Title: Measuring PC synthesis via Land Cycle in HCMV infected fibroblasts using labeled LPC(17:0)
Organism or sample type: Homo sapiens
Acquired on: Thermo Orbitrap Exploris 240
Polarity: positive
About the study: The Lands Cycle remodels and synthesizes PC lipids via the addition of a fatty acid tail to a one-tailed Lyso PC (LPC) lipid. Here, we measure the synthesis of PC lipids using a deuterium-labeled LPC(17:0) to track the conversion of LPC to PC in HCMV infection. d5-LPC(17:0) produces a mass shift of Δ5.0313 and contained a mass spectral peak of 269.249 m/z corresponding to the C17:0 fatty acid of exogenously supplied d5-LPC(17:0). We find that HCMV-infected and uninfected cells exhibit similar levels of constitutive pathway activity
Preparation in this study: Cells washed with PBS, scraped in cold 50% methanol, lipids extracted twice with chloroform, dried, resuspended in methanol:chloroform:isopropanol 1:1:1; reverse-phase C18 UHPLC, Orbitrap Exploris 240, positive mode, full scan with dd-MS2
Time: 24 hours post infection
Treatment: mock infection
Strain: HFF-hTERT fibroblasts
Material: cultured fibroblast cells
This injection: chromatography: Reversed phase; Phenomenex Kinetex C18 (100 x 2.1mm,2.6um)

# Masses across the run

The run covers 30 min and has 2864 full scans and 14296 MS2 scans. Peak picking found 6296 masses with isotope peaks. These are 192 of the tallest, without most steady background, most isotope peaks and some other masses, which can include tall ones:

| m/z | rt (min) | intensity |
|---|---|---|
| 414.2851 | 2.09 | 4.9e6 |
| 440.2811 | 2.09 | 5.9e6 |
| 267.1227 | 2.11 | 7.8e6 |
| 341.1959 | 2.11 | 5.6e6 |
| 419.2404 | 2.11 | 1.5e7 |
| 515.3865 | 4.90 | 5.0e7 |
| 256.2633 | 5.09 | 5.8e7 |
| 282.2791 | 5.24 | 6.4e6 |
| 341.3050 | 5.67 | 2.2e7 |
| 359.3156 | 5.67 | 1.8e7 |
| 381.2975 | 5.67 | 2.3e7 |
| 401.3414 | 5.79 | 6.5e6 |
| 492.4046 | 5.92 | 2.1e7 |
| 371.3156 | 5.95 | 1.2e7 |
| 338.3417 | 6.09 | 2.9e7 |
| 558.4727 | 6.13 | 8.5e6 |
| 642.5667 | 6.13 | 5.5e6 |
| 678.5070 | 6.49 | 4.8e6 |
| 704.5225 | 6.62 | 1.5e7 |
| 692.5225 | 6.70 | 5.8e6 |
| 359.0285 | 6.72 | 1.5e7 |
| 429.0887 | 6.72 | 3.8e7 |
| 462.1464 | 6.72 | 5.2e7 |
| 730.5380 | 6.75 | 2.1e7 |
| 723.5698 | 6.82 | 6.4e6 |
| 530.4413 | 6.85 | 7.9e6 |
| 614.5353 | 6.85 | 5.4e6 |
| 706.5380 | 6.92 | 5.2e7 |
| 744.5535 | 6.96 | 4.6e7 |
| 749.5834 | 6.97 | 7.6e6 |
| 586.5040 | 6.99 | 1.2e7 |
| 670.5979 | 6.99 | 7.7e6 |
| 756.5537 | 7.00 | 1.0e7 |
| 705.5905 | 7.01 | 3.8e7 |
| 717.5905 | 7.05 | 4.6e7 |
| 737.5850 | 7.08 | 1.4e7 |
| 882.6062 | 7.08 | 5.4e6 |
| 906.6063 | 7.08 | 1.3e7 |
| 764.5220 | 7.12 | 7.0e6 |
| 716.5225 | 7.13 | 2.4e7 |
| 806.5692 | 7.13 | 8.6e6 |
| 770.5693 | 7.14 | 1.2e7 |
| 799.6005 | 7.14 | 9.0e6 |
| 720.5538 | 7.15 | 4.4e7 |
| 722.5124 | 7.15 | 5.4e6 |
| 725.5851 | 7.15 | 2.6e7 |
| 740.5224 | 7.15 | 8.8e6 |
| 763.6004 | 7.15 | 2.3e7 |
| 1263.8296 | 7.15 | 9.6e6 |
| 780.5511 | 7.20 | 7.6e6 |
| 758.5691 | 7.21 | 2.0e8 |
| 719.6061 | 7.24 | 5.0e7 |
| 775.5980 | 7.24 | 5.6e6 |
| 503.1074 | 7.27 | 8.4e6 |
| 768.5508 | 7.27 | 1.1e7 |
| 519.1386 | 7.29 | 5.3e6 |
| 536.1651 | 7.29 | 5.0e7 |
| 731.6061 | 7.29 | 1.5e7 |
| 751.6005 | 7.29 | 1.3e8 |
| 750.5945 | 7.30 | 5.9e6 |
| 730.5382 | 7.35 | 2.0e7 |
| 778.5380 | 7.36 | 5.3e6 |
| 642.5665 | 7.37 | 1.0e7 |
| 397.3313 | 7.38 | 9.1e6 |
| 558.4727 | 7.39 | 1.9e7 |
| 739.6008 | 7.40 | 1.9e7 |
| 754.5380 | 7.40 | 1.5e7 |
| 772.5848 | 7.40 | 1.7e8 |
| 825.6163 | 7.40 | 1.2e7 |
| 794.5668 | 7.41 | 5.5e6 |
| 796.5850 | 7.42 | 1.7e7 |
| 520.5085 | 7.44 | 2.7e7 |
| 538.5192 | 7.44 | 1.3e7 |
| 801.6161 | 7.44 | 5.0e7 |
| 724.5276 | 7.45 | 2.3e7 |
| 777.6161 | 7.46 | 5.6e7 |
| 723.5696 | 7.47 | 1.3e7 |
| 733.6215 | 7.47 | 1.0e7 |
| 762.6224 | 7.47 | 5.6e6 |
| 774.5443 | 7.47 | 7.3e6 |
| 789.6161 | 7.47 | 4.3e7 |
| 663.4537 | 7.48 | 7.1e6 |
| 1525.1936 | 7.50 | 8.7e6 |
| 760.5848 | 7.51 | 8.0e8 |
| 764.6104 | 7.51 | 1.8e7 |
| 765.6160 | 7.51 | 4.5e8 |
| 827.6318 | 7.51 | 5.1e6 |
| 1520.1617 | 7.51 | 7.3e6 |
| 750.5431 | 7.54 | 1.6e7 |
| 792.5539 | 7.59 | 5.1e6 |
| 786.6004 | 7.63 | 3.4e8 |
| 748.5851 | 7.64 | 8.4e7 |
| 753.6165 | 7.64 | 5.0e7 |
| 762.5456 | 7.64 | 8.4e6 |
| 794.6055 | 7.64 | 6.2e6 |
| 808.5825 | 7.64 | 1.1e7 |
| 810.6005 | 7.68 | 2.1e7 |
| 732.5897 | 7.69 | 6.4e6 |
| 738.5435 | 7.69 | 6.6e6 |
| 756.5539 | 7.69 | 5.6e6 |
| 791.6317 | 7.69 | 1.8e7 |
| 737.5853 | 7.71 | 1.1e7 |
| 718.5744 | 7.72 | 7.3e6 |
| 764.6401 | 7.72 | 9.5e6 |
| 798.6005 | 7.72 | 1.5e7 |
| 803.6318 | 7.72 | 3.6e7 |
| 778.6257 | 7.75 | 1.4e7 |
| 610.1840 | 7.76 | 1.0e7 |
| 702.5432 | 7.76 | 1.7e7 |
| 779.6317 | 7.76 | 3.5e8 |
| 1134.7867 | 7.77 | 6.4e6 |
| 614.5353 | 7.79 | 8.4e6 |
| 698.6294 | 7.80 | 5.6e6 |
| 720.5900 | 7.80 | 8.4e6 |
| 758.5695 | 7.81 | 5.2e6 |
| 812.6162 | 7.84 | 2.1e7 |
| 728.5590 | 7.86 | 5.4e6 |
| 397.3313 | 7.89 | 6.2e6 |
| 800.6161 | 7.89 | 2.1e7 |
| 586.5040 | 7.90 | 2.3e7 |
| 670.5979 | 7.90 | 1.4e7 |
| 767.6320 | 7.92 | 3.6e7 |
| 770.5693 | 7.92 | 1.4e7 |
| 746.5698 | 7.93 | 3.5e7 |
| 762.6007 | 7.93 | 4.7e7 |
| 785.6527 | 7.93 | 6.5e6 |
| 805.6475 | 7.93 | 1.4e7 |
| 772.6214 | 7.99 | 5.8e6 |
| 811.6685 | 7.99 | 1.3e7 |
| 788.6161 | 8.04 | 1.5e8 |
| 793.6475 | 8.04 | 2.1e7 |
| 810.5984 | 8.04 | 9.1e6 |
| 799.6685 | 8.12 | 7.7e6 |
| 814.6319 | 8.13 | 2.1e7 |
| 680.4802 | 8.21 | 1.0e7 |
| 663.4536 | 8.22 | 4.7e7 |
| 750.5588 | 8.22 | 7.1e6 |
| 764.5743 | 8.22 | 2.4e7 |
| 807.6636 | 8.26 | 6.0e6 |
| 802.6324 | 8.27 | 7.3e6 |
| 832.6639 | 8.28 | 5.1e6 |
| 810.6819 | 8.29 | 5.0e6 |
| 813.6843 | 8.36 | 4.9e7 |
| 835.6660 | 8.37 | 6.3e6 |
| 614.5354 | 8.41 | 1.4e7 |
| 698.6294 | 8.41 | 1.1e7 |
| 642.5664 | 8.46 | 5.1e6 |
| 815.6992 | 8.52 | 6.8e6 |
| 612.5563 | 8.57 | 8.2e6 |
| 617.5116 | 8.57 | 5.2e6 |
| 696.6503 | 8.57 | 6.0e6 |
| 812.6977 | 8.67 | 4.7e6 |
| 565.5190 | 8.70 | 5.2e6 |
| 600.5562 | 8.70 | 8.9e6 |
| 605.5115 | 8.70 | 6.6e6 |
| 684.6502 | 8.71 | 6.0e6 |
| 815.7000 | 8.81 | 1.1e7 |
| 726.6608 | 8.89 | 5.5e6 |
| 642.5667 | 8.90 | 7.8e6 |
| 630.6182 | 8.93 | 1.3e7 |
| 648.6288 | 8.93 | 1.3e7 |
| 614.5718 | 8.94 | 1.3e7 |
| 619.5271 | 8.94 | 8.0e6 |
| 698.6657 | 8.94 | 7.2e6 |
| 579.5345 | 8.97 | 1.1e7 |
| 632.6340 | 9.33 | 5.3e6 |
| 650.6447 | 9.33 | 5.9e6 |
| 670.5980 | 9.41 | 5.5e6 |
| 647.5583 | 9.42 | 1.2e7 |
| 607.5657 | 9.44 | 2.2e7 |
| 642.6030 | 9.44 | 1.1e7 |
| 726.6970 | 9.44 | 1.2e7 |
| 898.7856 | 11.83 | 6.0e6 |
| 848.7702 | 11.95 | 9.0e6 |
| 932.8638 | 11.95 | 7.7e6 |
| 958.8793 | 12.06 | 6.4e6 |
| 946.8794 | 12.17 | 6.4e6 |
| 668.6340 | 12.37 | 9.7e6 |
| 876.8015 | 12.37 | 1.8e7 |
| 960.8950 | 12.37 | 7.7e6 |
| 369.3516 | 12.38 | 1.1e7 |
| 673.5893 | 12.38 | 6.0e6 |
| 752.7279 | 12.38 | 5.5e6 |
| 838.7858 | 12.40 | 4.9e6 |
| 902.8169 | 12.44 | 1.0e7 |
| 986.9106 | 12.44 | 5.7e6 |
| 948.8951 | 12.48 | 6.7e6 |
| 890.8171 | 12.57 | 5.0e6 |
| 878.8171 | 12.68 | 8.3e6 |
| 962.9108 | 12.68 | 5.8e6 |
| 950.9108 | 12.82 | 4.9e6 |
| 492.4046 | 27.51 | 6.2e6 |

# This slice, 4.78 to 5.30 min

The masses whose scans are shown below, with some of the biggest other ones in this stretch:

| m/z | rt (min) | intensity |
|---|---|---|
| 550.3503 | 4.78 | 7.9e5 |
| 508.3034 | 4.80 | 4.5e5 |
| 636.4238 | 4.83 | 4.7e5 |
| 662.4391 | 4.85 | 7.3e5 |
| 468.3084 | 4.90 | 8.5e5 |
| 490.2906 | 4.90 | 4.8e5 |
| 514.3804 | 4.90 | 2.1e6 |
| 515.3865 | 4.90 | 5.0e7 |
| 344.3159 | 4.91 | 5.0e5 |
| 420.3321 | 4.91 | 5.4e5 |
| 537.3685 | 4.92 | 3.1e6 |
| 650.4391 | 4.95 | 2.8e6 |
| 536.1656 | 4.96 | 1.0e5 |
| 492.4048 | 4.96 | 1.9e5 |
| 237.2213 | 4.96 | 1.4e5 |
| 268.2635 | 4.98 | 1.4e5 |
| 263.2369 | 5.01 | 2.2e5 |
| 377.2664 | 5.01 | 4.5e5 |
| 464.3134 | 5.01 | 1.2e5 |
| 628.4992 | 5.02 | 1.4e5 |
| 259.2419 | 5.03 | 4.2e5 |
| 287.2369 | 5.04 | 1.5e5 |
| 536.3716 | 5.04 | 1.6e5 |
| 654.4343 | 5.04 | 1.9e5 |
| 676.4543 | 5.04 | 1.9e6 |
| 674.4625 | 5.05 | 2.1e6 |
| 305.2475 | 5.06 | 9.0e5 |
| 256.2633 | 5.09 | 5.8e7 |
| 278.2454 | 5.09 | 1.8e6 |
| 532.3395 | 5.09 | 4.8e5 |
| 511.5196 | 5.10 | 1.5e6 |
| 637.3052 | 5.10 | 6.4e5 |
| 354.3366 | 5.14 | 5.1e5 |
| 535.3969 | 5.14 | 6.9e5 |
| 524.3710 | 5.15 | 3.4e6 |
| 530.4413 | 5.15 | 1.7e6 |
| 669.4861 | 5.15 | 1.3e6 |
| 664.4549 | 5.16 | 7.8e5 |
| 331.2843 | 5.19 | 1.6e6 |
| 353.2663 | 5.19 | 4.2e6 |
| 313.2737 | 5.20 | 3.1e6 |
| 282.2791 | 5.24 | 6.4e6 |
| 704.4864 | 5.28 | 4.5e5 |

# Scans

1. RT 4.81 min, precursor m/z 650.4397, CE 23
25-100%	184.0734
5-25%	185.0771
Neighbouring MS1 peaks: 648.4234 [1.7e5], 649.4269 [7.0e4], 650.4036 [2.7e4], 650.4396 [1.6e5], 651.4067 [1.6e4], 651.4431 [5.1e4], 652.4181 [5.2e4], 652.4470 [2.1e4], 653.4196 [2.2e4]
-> Probably PC 25:1;O, C33H64NO9P, as [M+H]+. (p = 0.82).
Peaks:
  184.0734 = C5H15NO4P+

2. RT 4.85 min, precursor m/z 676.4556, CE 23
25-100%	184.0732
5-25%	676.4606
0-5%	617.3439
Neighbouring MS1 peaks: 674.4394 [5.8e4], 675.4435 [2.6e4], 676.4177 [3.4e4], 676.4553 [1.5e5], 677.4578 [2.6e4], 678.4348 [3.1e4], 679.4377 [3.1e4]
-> Ion formula C35H67NO9P+; adduct and structure open. (p = 0.96). Likely class: Glycerophospholipids. This scan alone may not settle the call.
Peaks:
  184.0732 = C5H15NO4P+
  676.4606 = C35H67NO9P+ precursor

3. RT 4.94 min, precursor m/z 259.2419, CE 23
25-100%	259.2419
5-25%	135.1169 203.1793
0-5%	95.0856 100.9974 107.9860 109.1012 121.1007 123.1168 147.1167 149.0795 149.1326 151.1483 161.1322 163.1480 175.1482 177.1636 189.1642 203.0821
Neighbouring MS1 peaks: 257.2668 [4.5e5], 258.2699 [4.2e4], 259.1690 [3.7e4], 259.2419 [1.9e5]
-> Ion formula C19H31+; adduct and structure open. (p = 1.00).
Peaks:
  95.0856 = C7H11+
  109.1012 = C8H13+
  121.1007 = C9H13+
  123.1168 = C9H15+
  135.1169 = C10H15+
  147.1167 = C11H15+
  149.1326 = C11H17+
  151.1483 = C11H19+
  161.1322 = C12H17+
  163.1480 = C12H19+
  175.1482 = C13H19+
  177.1636 = C13H21+
  189.1642 = C14H21+
  203.1793 = C15H23+
  259.2419 = C19H31+ precursor

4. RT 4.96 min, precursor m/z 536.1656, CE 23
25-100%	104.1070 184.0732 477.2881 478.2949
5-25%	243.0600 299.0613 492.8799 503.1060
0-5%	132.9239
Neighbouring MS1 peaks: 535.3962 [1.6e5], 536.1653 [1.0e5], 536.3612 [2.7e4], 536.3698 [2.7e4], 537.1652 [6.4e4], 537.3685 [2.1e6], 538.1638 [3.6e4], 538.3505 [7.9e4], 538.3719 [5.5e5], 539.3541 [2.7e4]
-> Reads as siloxane background ion. This scan alone may not settle the call. (p = 0.93)

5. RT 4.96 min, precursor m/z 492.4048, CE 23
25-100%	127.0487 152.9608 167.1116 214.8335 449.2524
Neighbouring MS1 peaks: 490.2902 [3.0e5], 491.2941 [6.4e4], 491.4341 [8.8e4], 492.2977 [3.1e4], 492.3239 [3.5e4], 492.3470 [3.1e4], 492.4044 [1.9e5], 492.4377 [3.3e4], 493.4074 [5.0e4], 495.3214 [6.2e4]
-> Tentative composition C30H54NO4+. This scan alone may not settle the call.

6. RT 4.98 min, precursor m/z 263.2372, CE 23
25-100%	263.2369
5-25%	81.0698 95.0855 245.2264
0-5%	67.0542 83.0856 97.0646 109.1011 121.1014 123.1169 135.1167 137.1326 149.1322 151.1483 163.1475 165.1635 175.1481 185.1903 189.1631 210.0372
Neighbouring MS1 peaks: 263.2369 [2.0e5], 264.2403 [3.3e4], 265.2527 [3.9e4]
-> Ion formula C18H31O+; adduct and structure open. (p = 1.00).
Peaks:
  67.0542 = C5H7+
  81.0698 = C6H9+
  83.0856 = C6H11+
  95.0855 = C7H11+
  97.0646 = C6H9O+
  109.1011 = C8H13+
  121.1014 = C9H13+
  123.1169 = C9H15+
  135.1167 = C10H15+
  137.1326 = C10H17+
  149.1322 = C11H17+
  151.1483 = C11H19+
  163.1475 = C12H19+
  165.1635 = C12H21+
  175.1481 = C13H19+
  185.1903 = C12H25O+
  189.1631 = C14H21+
  245.2264 = C18H29+
  263.2369 = C18H31O+ precursor

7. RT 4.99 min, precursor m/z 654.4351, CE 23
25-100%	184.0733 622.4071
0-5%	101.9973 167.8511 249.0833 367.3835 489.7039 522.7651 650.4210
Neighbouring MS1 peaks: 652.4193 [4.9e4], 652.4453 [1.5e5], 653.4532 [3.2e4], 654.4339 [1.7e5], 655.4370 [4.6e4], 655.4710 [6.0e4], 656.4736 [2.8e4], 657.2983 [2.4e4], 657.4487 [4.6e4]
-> Tentative formulas, best first: C32H65NO10P+ 0.31.

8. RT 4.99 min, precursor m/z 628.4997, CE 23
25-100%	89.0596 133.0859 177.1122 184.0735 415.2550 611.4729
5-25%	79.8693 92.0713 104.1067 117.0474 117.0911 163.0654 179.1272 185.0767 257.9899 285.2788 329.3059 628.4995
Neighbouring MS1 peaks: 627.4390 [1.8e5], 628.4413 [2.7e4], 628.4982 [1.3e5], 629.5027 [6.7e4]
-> Losses from the precursor: NH3 to 611.4729.

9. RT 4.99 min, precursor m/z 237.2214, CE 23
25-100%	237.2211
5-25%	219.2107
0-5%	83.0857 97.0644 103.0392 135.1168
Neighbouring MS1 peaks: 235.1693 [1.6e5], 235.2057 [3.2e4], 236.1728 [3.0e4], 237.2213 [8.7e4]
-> Ion formula C16H29O+; adduct and structure open. (p = 1.00).
Peaks:
  83.0857 = C6H11+
  97.0644 = C6H9O+
  135.1168 = C10H15+
  219.2107 = C16H27+
  237.2211 = C16H29O+ precursor

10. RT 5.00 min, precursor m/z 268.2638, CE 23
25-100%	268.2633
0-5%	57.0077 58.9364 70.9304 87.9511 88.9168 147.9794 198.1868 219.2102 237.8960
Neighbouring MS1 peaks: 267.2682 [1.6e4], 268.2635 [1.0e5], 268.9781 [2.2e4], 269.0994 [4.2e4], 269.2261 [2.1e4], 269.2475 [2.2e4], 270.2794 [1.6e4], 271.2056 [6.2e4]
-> Ion formula C17H34NO+; adduct and structure open. This scan alone may not settle the call.

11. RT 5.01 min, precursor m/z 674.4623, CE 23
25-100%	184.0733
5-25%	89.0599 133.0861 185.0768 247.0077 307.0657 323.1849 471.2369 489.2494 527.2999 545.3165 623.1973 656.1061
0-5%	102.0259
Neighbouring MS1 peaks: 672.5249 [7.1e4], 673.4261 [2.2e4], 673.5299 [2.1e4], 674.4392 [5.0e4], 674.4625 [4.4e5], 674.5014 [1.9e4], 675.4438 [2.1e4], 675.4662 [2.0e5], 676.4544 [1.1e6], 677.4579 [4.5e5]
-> Unassigned.

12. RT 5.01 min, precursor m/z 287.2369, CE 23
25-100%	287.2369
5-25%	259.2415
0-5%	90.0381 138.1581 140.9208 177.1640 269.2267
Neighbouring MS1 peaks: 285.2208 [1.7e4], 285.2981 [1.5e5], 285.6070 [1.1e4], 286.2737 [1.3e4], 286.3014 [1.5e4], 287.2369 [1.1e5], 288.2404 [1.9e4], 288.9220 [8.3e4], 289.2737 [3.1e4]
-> Ion formula C20H31O+; adduct and structure open. (p = 0.99).
Peaks:
  177.1640 = C13H21+
  259.2415 = C19H31+
  269.2267 = C20H29+
  287.2369 = C20H31O+ precursor

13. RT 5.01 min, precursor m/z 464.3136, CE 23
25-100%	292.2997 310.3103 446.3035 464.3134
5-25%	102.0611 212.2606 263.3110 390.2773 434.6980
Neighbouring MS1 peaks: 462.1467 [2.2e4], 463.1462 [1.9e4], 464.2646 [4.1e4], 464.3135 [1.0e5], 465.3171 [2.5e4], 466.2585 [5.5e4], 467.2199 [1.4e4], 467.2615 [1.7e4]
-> [M+H]+ of LPE O-18:2, C23H46NO6P. (p = 0.92).
Peaks:
  292.2997 = C20H38N+
  310.3103 = C20H40NO+
  390.2773 = C20H41NO4P+
  446.3035 = C23H45NO5P+
  464.3134 = C23H47NO6P+ precursor

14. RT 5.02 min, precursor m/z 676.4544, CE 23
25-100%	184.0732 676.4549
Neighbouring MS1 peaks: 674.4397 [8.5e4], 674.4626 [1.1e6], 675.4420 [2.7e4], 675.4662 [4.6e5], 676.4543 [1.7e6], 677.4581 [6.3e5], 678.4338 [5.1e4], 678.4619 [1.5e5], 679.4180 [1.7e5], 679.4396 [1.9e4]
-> Tentative composition C35H67NO9P+.
Peaks:
  184.0732 = C5H15NO4P+
  676.4549 = C35H67NO9P+ precursor

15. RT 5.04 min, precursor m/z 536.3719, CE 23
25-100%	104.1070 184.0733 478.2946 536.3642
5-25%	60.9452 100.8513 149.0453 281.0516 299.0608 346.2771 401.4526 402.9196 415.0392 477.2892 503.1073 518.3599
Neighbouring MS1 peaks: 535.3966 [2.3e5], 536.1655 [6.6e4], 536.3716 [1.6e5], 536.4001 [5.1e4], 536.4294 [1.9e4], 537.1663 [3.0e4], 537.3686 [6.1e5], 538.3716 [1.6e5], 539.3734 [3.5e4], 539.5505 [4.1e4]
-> lysophosphatidylcholine; LPC 19:1; C27H54NO7P; [M+H]+.
Peaks:
  104.1070 = C5H14NO+
  184.0733 = C5H15NO4P+
  518.3599 = C27H53NO6P+

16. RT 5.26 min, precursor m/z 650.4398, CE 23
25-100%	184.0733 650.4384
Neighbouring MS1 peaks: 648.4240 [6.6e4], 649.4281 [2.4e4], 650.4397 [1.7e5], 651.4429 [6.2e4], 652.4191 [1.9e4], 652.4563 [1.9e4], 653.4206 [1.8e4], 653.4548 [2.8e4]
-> Probably PC 25:1;O, C33H64NO9P, as [M+H]+. (p = 0.81).
Peaks:
  184.0733 = C5H15NO4P+
  650.4384 = C33H65NO9P+ precursor

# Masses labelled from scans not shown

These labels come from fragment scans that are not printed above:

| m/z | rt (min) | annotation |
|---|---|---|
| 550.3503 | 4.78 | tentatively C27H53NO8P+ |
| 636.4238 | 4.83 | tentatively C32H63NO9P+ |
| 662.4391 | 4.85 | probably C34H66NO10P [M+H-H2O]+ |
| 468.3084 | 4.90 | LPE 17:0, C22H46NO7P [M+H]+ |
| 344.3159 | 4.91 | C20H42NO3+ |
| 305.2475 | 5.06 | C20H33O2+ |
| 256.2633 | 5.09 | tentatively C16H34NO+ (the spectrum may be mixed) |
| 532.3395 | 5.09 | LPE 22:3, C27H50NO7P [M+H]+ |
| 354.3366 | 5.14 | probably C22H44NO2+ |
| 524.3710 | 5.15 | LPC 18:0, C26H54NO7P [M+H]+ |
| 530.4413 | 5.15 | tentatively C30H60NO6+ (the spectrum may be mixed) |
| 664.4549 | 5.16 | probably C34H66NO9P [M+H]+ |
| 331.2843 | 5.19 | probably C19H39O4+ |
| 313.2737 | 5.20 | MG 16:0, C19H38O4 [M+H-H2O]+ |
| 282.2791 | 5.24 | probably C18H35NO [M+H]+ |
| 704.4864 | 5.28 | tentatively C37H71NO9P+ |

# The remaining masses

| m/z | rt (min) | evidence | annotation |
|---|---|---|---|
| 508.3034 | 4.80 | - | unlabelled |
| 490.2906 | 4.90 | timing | probably [M+Na]+ of the molecule that gives 468.3084 (LPE 17:0) |
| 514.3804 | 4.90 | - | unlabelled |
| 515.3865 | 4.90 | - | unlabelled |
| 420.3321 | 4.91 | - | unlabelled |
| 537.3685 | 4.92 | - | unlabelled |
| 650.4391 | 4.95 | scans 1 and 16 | likely PC 25:1;O, C33H64NO9P [M+H]+ |
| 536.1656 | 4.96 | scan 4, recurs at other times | probably a siloxane background ion (perhaps background, or a peak's tail) |
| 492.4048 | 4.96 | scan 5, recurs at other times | tentatively C30H54NO4+ (perhaps background, or a peak's tail) |
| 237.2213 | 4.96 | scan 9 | C16H29O+ |
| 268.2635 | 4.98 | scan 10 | probably C17H34NO+ |
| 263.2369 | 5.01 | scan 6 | C18H31O+ |
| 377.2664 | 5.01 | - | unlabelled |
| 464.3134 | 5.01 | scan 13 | LPE O-18:2, C23H46NO6P [M+H]+ |
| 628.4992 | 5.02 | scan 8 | unlabelled |
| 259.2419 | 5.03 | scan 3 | C19H31+ |
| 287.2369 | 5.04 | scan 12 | C20H31O+ |
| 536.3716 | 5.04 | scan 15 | LPC 19:1, C27H54NO7P [M+H]+ |
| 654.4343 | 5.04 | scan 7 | unlabelled |
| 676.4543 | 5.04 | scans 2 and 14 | probably C35H67NO9P+ |
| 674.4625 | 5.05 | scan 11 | unlabelled |
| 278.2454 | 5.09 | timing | probably [M+Na]+ of the molecule that gives 256.2633 (tentatively C16H33NO) |
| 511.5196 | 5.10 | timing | probably [2M+H]+ of the molecule that gives 256.2633 (tentatively C16H33NO) |
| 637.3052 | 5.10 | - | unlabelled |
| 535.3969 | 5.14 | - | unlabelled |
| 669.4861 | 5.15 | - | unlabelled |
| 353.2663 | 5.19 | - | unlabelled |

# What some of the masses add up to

- At 4.90 min, 2 masses probably come from one molecule, LPE 17:0 (C22H46NO7P): 468.3084 [M+H]+ and 490.2906 [M+Na]+.
- At 5.09 min, 3 masses probably come from one molecule, C16H33NO: 256.2633 [M+H]+, 278.2454 [M+Na]+ and 511.5196 [2M+H]+.